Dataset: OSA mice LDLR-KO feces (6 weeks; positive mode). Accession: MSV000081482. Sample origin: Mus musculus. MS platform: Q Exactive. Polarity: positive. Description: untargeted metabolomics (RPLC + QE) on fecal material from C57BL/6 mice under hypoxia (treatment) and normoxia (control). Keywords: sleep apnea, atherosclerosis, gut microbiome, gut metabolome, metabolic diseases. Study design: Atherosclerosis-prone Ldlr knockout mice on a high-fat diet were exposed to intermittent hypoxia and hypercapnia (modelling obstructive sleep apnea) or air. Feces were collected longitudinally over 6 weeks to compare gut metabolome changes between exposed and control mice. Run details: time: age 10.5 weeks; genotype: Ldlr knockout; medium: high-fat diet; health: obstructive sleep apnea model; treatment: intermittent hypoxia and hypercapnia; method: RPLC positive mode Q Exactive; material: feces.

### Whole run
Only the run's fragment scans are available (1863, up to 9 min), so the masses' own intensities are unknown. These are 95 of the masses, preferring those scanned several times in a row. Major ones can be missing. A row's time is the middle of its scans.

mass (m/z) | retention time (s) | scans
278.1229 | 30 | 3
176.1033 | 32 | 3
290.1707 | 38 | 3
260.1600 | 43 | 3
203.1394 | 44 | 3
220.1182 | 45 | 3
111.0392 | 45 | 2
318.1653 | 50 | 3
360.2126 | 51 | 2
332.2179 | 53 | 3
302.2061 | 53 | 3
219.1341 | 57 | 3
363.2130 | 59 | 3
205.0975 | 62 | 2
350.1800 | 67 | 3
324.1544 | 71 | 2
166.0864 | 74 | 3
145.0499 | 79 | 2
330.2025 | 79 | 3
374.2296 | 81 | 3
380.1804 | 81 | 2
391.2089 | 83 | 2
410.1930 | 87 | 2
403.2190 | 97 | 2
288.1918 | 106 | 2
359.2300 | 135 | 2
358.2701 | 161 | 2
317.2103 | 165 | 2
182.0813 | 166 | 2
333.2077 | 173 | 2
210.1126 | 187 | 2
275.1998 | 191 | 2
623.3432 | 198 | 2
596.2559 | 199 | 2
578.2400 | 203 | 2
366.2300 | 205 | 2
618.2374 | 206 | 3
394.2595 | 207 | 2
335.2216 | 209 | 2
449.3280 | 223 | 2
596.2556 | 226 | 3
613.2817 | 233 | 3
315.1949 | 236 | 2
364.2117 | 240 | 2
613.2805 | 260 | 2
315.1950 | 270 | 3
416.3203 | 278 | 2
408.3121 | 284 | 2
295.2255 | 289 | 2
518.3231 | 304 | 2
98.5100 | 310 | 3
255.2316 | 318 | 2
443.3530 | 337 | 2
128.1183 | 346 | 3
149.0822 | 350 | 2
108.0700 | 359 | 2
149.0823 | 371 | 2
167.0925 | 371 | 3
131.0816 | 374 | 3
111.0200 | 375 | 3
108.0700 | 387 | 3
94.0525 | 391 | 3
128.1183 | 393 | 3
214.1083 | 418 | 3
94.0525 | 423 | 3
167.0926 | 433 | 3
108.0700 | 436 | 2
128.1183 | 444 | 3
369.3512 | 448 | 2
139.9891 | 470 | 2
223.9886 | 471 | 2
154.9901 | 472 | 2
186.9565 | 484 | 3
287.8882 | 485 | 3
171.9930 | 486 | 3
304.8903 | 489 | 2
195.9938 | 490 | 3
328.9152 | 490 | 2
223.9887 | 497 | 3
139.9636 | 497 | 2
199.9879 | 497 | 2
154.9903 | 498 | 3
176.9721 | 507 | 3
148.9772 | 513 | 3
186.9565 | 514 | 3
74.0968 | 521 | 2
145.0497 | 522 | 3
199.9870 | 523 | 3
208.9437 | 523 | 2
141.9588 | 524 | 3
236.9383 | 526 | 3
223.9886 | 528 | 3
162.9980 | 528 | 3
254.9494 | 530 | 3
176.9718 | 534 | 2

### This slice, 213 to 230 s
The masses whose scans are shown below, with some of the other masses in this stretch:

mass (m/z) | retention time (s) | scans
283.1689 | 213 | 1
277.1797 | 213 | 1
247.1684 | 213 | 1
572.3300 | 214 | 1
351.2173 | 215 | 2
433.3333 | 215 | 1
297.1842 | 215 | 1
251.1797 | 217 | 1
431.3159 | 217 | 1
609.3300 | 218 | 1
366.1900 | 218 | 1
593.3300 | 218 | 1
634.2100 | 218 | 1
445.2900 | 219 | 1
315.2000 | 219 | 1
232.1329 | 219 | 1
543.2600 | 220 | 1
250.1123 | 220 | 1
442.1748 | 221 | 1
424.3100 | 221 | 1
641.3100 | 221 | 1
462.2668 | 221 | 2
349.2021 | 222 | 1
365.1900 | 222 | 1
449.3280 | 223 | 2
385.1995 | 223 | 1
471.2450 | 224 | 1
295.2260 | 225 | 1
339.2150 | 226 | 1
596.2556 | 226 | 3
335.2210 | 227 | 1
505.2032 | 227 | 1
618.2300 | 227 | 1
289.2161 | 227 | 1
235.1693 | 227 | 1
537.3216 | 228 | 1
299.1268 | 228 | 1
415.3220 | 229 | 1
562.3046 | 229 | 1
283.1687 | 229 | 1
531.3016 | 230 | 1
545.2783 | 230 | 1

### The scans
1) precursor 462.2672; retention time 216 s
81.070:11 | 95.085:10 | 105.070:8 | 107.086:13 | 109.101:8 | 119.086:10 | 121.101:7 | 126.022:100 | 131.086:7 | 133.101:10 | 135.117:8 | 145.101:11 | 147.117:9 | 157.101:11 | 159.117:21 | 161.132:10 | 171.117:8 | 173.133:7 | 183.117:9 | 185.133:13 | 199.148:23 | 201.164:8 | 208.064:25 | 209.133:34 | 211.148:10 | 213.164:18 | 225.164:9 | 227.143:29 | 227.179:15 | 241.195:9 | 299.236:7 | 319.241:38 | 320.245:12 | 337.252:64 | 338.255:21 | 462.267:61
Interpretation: Ion formula probably C26H40NO4S+.
Peaks: 81.070 = C6H9+; 95.085 = C7H11+; 105.070 = C8H9+; 107.086 = C8H11+; 109.101 = C8H13+; 119.086 = C9H11+; 121.101 = C9H13+; 126.022 = C2H8NO3S+; 131.086 = C10H11+; 133.101 = C10H13+; 135.117 = C10H15+; 145.101 = C11H13+; 147.117 = C11H15+; 157.101 = C12H13+; 159.117 = C12H15+; 161.132 = C12H17+; 171.117 = C13H15+; 173.133 = C13H17+; 183.117 = C14H15+; 185.133 = C14H17+; 199.148 = C15H19+; 201.164 = C15H21+; 208.064 = C7H14NO4S+; 209.133 = C16H17+; 211.148 = C16H19+; 213.164 = C16H21+; 225.164 = C17H21+; 227.143 = C16H19O+; 227.179 = C17H23+; 241.195 = C18H25+; 299.236 = C21H31O+; 319.241 = C24H31+; 337.252 = C24H33O+; 462.267 = C26H40NO4S+ (precursor)

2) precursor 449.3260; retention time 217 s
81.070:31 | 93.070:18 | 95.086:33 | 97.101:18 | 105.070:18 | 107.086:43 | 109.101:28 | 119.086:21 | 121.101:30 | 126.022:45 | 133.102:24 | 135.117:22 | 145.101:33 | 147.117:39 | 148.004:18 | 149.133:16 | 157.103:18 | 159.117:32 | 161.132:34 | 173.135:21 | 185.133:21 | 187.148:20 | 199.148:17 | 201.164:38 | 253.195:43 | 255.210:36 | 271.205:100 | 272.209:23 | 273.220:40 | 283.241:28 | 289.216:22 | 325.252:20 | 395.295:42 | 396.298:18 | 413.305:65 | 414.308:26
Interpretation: Precursor loses 2 H2O to 413.305, 3 H2O to 395.295. Small ions: 161.132 C12H17+, 159.117 C12H15+, 149.133 C11H17+, 147.117 C11H15+, 145.101 C11H13+, 135.117 C10H15+, 133.102 C10H13+, 121.101 C9H13+, 119.086 C9H11+, 109.101 C8H13+, 107.086 C8H11+, 105.070 C8H9+, 97.101 C7H13+, 95.086 C7H11+, 93.070 C7H9+, 81.070 C6H9+.

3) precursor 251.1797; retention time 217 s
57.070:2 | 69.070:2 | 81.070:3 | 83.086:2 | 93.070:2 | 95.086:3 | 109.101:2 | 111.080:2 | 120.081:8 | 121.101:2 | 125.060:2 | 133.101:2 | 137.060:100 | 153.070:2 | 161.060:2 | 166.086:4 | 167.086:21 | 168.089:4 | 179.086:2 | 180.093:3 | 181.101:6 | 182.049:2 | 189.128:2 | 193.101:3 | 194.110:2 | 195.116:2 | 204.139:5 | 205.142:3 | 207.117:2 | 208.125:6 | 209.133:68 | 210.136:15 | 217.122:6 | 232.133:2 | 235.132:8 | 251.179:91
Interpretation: Ion formula probably C19H23+. Possibly formed in the source.

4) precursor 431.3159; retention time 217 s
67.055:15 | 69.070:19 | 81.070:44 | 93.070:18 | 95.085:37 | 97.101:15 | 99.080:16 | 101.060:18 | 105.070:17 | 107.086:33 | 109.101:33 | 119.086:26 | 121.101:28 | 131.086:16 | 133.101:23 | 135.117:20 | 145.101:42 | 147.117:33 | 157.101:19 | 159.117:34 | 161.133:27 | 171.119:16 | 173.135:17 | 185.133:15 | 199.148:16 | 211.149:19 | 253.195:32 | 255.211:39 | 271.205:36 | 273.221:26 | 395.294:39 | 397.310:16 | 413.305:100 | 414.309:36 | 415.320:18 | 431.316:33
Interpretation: Precursor loses H2O to 413.305, 2 H2O to 395.294. Small ions: 161.133 C12H17+, 159.117 C12H15+, 157.101 C12H13+, 147.117 C11H15+, 145.101 C11H13+, 135.117 C10H15+, 133.101 C10H13+, 131.086 C10H11+, 121.101 C9H13+, 119.086 C9H11+, 109.101 C8H13+, 107.086 C8H11+, 105.070 C8H9+, 97.101 C7H13+, 95.085 C7H11+, 93.070 C7H9+, 81.070 C6H9+, 69.070 C5H9+, 67.055 C5H7+.

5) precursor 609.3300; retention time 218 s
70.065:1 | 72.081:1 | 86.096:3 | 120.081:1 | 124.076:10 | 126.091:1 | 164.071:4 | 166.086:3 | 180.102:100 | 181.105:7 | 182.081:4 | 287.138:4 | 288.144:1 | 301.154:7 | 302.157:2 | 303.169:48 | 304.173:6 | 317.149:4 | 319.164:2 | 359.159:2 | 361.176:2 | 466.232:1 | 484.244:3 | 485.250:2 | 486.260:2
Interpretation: Ion C33H45N4O7+, likely [M+H]+ of C33H44N4O7; structure open. Class: Tetrapyrroles and derivatives.
Peaks: 124.076 = C7H10NO+; 180.102 = C10H14NO2+; 287.138 = C16H19N2O3+; 301.154 = C17H21N2O3+; 303.169 = C17H23N2O3+

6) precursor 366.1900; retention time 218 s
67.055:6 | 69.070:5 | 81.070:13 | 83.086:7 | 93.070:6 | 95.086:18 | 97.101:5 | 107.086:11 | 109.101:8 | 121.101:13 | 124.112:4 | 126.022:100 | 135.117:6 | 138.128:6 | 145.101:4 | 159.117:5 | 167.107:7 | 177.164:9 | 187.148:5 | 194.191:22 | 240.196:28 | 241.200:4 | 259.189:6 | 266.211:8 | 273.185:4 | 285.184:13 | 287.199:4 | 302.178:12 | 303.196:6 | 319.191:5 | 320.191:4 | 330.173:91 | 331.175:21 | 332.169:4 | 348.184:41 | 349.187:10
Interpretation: Small ions: 159.117 C12H15+, 138.128 C9H16N+, 135.117 C10H15+, 121.101 C9H13+, 109.101 C8H13+, 107.086 C8H11+, 95.086 C7H11+, 93.070 C7H9+, 83.086 C6H11+, 81.070 C6H9+, 69.070 C5H9+, 67.055 C5H7+.

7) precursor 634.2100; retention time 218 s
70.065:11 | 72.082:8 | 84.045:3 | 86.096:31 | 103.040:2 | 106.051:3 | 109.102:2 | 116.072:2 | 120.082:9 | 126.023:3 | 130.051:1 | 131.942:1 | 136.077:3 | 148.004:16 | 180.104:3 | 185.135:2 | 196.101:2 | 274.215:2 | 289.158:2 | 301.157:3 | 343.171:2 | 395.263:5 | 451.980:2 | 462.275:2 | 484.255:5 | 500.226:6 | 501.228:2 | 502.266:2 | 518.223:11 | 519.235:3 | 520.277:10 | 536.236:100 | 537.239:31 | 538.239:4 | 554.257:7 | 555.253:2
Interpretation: Precursor loses H3PO4 to 536.236. Small ions: 86.096 C5H12N+, 72.082 C4H10N+, 70.065 C4H8N+. Often a marker: 86.096 (leucine or isoleucine immonium); isomers are possible.

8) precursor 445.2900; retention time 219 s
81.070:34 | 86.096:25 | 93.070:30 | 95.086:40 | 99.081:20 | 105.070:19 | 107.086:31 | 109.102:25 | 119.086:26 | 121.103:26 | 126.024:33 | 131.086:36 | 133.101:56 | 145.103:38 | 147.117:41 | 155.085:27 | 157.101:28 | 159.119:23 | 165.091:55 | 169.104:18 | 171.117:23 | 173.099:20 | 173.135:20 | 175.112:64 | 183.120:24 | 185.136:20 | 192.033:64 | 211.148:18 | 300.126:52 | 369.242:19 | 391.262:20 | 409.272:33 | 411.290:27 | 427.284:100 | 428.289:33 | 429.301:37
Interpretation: Small ions: 171.117 C13H15+, 157.101 C12H13+, 155.085 C12H11+, 147.117 C11H15+, 133.101 C10H13+, 131.086 C10H11+, 119.086 C9H11+, 107.086 C8H11+, 105.070 C8H9+, 95.086 C7H11+, 93.070 C7H9+, 86.096 C5H12N+, 81.070 C6H9+. Often a marker: 86.096 (leucine or isoleucine immonium); isomers are possible.

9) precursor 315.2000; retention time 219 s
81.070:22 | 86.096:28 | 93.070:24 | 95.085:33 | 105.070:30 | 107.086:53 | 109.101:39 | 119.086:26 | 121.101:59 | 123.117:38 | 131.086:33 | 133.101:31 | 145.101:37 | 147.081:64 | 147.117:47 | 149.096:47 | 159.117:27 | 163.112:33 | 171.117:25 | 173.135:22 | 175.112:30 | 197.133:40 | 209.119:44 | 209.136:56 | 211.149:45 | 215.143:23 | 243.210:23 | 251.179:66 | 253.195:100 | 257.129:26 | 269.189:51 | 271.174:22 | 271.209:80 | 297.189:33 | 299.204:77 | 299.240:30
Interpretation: Precursor loses H2O to 297.189, CO2 to 271.209. Small ions: 123.117 C9H15+, 121.101 C9H13+, 109.101 C8H13+, 107.086 C8H11+, 105.070 C8H9+, 95.085 C7H11+, 93.070 C7H9+, 86.096 C5H12N+, 81.070 C6H9+. Often a marker: 86.096 (leucine or isoleucine immonium); isomers are possible.

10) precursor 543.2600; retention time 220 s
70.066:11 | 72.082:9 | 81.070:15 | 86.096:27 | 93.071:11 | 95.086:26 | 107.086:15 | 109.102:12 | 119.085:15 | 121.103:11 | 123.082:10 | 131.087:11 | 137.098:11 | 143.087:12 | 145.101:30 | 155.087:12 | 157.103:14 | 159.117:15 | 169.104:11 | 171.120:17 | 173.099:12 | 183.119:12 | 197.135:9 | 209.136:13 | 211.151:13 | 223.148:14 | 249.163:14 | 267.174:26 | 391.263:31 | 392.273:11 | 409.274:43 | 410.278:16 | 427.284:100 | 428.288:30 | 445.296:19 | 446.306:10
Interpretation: Small ions: 159.117 C12H15+, 145.101 C11H13+, 119.085 C9H11+, 107.086 C8H11+, 95.086 C7H11+, 93.071 C7H9+, 86.096 C5H12N+, 81.070 C6H9+, 72.082 C4H10N+, 70.066 C4H8N+. Often a marker: 86.096 (leucine or isoleucine immonium); isomers are possible.

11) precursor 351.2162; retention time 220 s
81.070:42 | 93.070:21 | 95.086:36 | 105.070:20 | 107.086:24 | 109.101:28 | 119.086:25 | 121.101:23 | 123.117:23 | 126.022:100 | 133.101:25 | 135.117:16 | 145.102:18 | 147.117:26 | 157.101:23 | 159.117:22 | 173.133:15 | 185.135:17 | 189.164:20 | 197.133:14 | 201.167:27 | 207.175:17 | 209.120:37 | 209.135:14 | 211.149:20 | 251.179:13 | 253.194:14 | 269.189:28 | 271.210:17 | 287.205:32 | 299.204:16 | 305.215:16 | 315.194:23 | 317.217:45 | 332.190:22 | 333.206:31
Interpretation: Composition C20H31O5+; not identified further.
Peaks: 81.070 = C6H9+; 93.070 = C7H9+; 95.086 = C7H11+; 105.070 = C8H9+; 107.086 = C8H11+; 109.101 = C8H13+; 119.086 = C9H11+; 121.101 = C9H13+; 123.117 = C9H15+; 133.101 = C10H13+; 135.117 = C10H15+; 145.102 = C11H13+; 147.117 = C11H15+; 157.101 = C12H13+; 159.117 = C12H15+; 173.133 = C13H17+; 189.164 = C14H21+; 207.175 = C14H23O+; 251.179 = C19H23+; 253.194 = C19H25+; 269.189 = C19H25O+; 315.194 = C20H27O3+ loss of 2 H2O; 333.206 = C20H29O4+ loss of H2O

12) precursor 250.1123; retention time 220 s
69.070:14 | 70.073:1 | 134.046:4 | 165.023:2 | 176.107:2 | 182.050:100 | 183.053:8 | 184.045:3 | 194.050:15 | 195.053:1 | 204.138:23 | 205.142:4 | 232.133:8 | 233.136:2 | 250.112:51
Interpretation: [M+H]+ of C11H15N5S; best candidate, uncertain: N-(3-methylbut-2-enyl)-2-methylsulfanyl-7H-purin-6-amine, CSc1nc(NCC=C(C)C)c2[nH]cnc2n1. Class: Imidazopyrimidines.
Possible structures for C11H15N5S [M+H]+ (probability): N-(3-methylbut-2-enyl)-2-methylsulfanyl-7H-purin-6-amine, CSc1nc(NCC=C(C)C)c2[nH]cnc2n1 (69%); none of these (31%)
Peaks: 69.070 = C5H9+; 182.050 = C6H8N5S+ loss of C5H8; 194.050 = C7H8N5S+ loss of C4H8; 204.138 = C11H16N4+•; 250.112 = C11H16N5S+ (precursor)

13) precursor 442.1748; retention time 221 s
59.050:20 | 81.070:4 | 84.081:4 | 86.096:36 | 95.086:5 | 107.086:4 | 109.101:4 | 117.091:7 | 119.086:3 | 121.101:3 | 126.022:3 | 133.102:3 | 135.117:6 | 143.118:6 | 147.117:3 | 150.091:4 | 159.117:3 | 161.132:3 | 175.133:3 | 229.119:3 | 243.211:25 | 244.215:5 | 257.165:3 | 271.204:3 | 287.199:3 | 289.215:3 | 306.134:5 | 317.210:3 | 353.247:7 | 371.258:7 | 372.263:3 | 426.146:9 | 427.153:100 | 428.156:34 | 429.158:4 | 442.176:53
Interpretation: Small ions: 143.118 C7H15N2O+, 135.117 C10H15+, 95.086 C7H11+, 86.096 C5H12N+, 59.050 C3H7O+. Often a marker: 86.096 (leucine or isoleucine immonium); isomers are possible.

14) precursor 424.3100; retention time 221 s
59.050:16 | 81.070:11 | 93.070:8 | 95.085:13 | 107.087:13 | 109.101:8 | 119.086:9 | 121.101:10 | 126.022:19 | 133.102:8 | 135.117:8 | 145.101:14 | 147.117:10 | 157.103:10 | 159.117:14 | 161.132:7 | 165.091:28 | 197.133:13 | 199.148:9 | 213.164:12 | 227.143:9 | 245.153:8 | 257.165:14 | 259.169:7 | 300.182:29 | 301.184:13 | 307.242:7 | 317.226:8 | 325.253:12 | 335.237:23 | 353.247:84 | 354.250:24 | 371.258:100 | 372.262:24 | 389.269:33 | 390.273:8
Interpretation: Small ions: 161.132 C12H17+, 159.117 C12H15+, 147.117 C11H15+, 145.101 C11H13+, 135.117 C10H15+, 133.102 C10H13+, 121.101 C9H13+, 119.086 C9H11+, 109.101 C8H13+, 107.087 C8H11+, 95.085 C7H11+, 93.070 C7H9+, 81.070 C6H9+, 59.050 C3H7O+.

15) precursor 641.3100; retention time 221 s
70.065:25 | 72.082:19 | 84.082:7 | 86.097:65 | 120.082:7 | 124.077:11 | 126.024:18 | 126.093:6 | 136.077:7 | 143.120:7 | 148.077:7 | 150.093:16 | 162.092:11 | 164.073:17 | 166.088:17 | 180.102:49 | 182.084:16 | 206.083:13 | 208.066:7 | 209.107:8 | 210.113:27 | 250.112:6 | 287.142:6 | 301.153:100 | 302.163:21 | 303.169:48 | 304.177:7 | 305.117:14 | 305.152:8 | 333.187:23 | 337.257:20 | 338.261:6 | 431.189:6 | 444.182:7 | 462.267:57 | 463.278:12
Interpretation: Small ions: 124.077 C7H10NO+, 86.097 C5H12N+, 84.082 C5H10N+, 72.082 C4H10N+, 70.065 C4H8N+. Often a marker: 86.097 (leucine or isoleucine immonium), 70.065 (proline immonium); isomers are possible.

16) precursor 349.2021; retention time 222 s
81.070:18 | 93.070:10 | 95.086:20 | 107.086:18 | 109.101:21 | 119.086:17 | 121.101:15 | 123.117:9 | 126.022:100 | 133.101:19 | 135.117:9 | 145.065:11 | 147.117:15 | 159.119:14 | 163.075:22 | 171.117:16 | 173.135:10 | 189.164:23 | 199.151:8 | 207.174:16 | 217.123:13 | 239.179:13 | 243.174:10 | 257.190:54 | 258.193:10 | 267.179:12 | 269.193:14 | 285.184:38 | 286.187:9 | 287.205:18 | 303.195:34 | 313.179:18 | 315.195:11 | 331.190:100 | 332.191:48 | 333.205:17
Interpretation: Ion C20H29O5+, likely [M+H]+ of C20H28O5; structure open.
Peaks: 81.070 = C6H9+; 93.070 = C7H9+; 95.086 = C7H11+; 107.086 = C8H11+; 109.101 = C8H13+; 119.086 = C9H11+; 121.101 = C9H13+; 123.117 = C9H15+; 133.101 = C10H13+; 135.117 = C10H15+; 145.065 = C10H9O+; 147.117 = C11H15+; 163.075 = C10H11O2+; 171.117 = C13H15+; 189.164 = C14H21+; 207.174 = C14H23O+; 217.123 = C14H17O2+; 239.179 = C18H23+; 243.174 = C17H23O+; 257.190 = C18H25O+ loss of C2H4O4; 285.184 = C19H25O2+ loss of CH2O2 + H2O; 303.195 = C19H27O3+ loss of CH2O2; 313.179 = C20H25O3+ loss of 2 H2O; 331.190 = C20H27O4+ loss of H2O

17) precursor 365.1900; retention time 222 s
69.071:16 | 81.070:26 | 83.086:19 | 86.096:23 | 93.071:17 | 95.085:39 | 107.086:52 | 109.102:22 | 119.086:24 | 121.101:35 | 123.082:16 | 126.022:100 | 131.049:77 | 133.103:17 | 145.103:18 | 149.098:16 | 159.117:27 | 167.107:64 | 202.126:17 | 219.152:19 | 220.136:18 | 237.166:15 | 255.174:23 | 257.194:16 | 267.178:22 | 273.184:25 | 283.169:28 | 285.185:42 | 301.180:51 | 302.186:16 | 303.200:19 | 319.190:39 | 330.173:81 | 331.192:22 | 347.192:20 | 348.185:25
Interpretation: Probably not a sample metabolite as such: calcium adduct ion, CaC15H35NO4S+.

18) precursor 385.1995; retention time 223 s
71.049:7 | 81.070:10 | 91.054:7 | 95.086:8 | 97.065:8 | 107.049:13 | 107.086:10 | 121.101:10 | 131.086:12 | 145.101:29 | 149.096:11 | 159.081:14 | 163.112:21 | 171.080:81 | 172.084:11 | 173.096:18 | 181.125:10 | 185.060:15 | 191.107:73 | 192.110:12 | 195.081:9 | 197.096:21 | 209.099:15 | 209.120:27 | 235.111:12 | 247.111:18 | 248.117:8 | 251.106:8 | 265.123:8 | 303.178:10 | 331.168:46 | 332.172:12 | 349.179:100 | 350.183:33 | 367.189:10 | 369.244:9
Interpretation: Ion formula probably C23H29O5+.
Peaks: 71.049 = C4H7O+; 81.070 = C6H9+; 91.054 = C7H7+; 95.086 = C7H11+; 97.065 = C6H9O+; 107.049 = C7H7O+; 107.086 = C8H11+; 121.101 = C9H13+; 131.086 = C10H11+; 145.101 = C11H13+; 149.096 = C10H13O+; 159.081 = C11H11O+; 163.112 = C11H15O+; 171.080 = C12H11O+; 173.096 = C12H13O+; 185.060 = C12H9O2+; 191.107 = C12H15O2+; 195.081 = C14H11O+; 197.096 = C14H13O+; 235.111 = C17H15O+; 251.106 = C17H15O2+; 265.123 = C18H17O2+; 331.168 = C23H23O2+ loss of 3 H2O; 349.179 = C23H25O3+ loss of 2 H2O; 367.189 = C23H27O4+ loss of H2O

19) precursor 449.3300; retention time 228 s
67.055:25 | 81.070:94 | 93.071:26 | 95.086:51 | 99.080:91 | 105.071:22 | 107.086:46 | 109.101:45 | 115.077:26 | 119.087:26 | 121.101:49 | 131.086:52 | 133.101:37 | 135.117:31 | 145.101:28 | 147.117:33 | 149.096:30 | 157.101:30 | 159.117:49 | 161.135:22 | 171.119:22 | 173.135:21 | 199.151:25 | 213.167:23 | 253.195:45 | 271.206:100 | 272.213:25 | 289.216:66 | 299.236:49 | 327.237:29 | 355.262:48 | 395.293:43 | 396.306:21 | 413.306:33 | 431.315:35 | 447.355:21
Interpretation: Small ions: 159.117 C12H15+, 157.101 C12H13+, 147.117 C11H15+, 145.101 C11H13+, 135.117 C10H15+, 133.101 C10H13+, 131.086 C10H11+, 121.101 C9H13+, 109.101 C8H13+, 107.086 C8H11+, 105.071 C8H9+, 95.086 C7H11+, 93.071 C7H9+, 81.070 C6H9+, 67.055 C5H7+.

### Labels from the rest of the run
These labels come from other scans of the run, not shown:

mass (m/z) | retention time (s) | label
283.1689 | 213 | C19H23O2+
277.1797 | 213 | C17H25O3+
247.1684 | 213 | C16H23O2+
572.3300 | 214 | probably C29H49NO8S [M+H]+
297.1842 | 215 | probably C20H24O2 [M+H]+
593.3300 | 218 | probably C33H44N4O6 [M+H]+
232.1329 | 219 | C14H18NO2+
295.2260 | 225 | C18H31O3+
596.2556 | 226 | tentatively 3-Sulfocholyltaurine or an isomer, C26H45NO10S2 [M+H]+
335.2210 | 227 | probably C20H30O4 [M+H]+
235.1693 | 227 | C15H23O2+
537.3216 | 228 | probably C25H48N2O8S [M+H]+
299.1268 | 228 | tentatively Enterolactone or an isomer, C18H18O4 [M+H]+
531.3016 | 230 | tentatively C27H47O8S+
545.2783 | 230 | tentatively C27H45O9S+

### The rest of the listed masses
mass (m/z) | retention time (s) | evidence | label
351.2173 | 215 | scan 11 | C20H31O5+
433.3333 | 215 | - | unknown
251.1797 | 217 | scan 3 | tentatively C19H23+
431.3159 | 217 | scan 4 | unknown
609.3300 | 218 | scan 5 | probably C33H44N4O7 [M+H]+
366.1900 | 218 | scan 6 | unknown
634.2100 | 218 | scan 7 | unknown
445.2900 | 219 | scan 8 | unknown
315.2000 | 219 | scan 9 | unknown
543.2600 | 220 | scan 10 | unknown
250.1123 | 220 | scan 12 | tentatively N-(3-methylbut-2-enyl)-2-methylsulfanyl-7H-purin-6-amine, C11H15N5S [M+H]+
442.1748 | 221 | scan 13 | unknown
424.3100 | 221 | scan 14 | unknown
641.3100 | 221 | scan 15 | unknown
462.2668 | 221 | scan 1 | tentatively C26H40NO4S+
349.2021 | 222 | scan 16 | probably C20H28O5 [M+H]+
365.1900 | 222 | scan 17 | probably a calcium adduct ion
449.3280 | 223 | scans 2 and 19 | unknown
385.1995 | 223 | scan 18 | tentatively C23H29O5+
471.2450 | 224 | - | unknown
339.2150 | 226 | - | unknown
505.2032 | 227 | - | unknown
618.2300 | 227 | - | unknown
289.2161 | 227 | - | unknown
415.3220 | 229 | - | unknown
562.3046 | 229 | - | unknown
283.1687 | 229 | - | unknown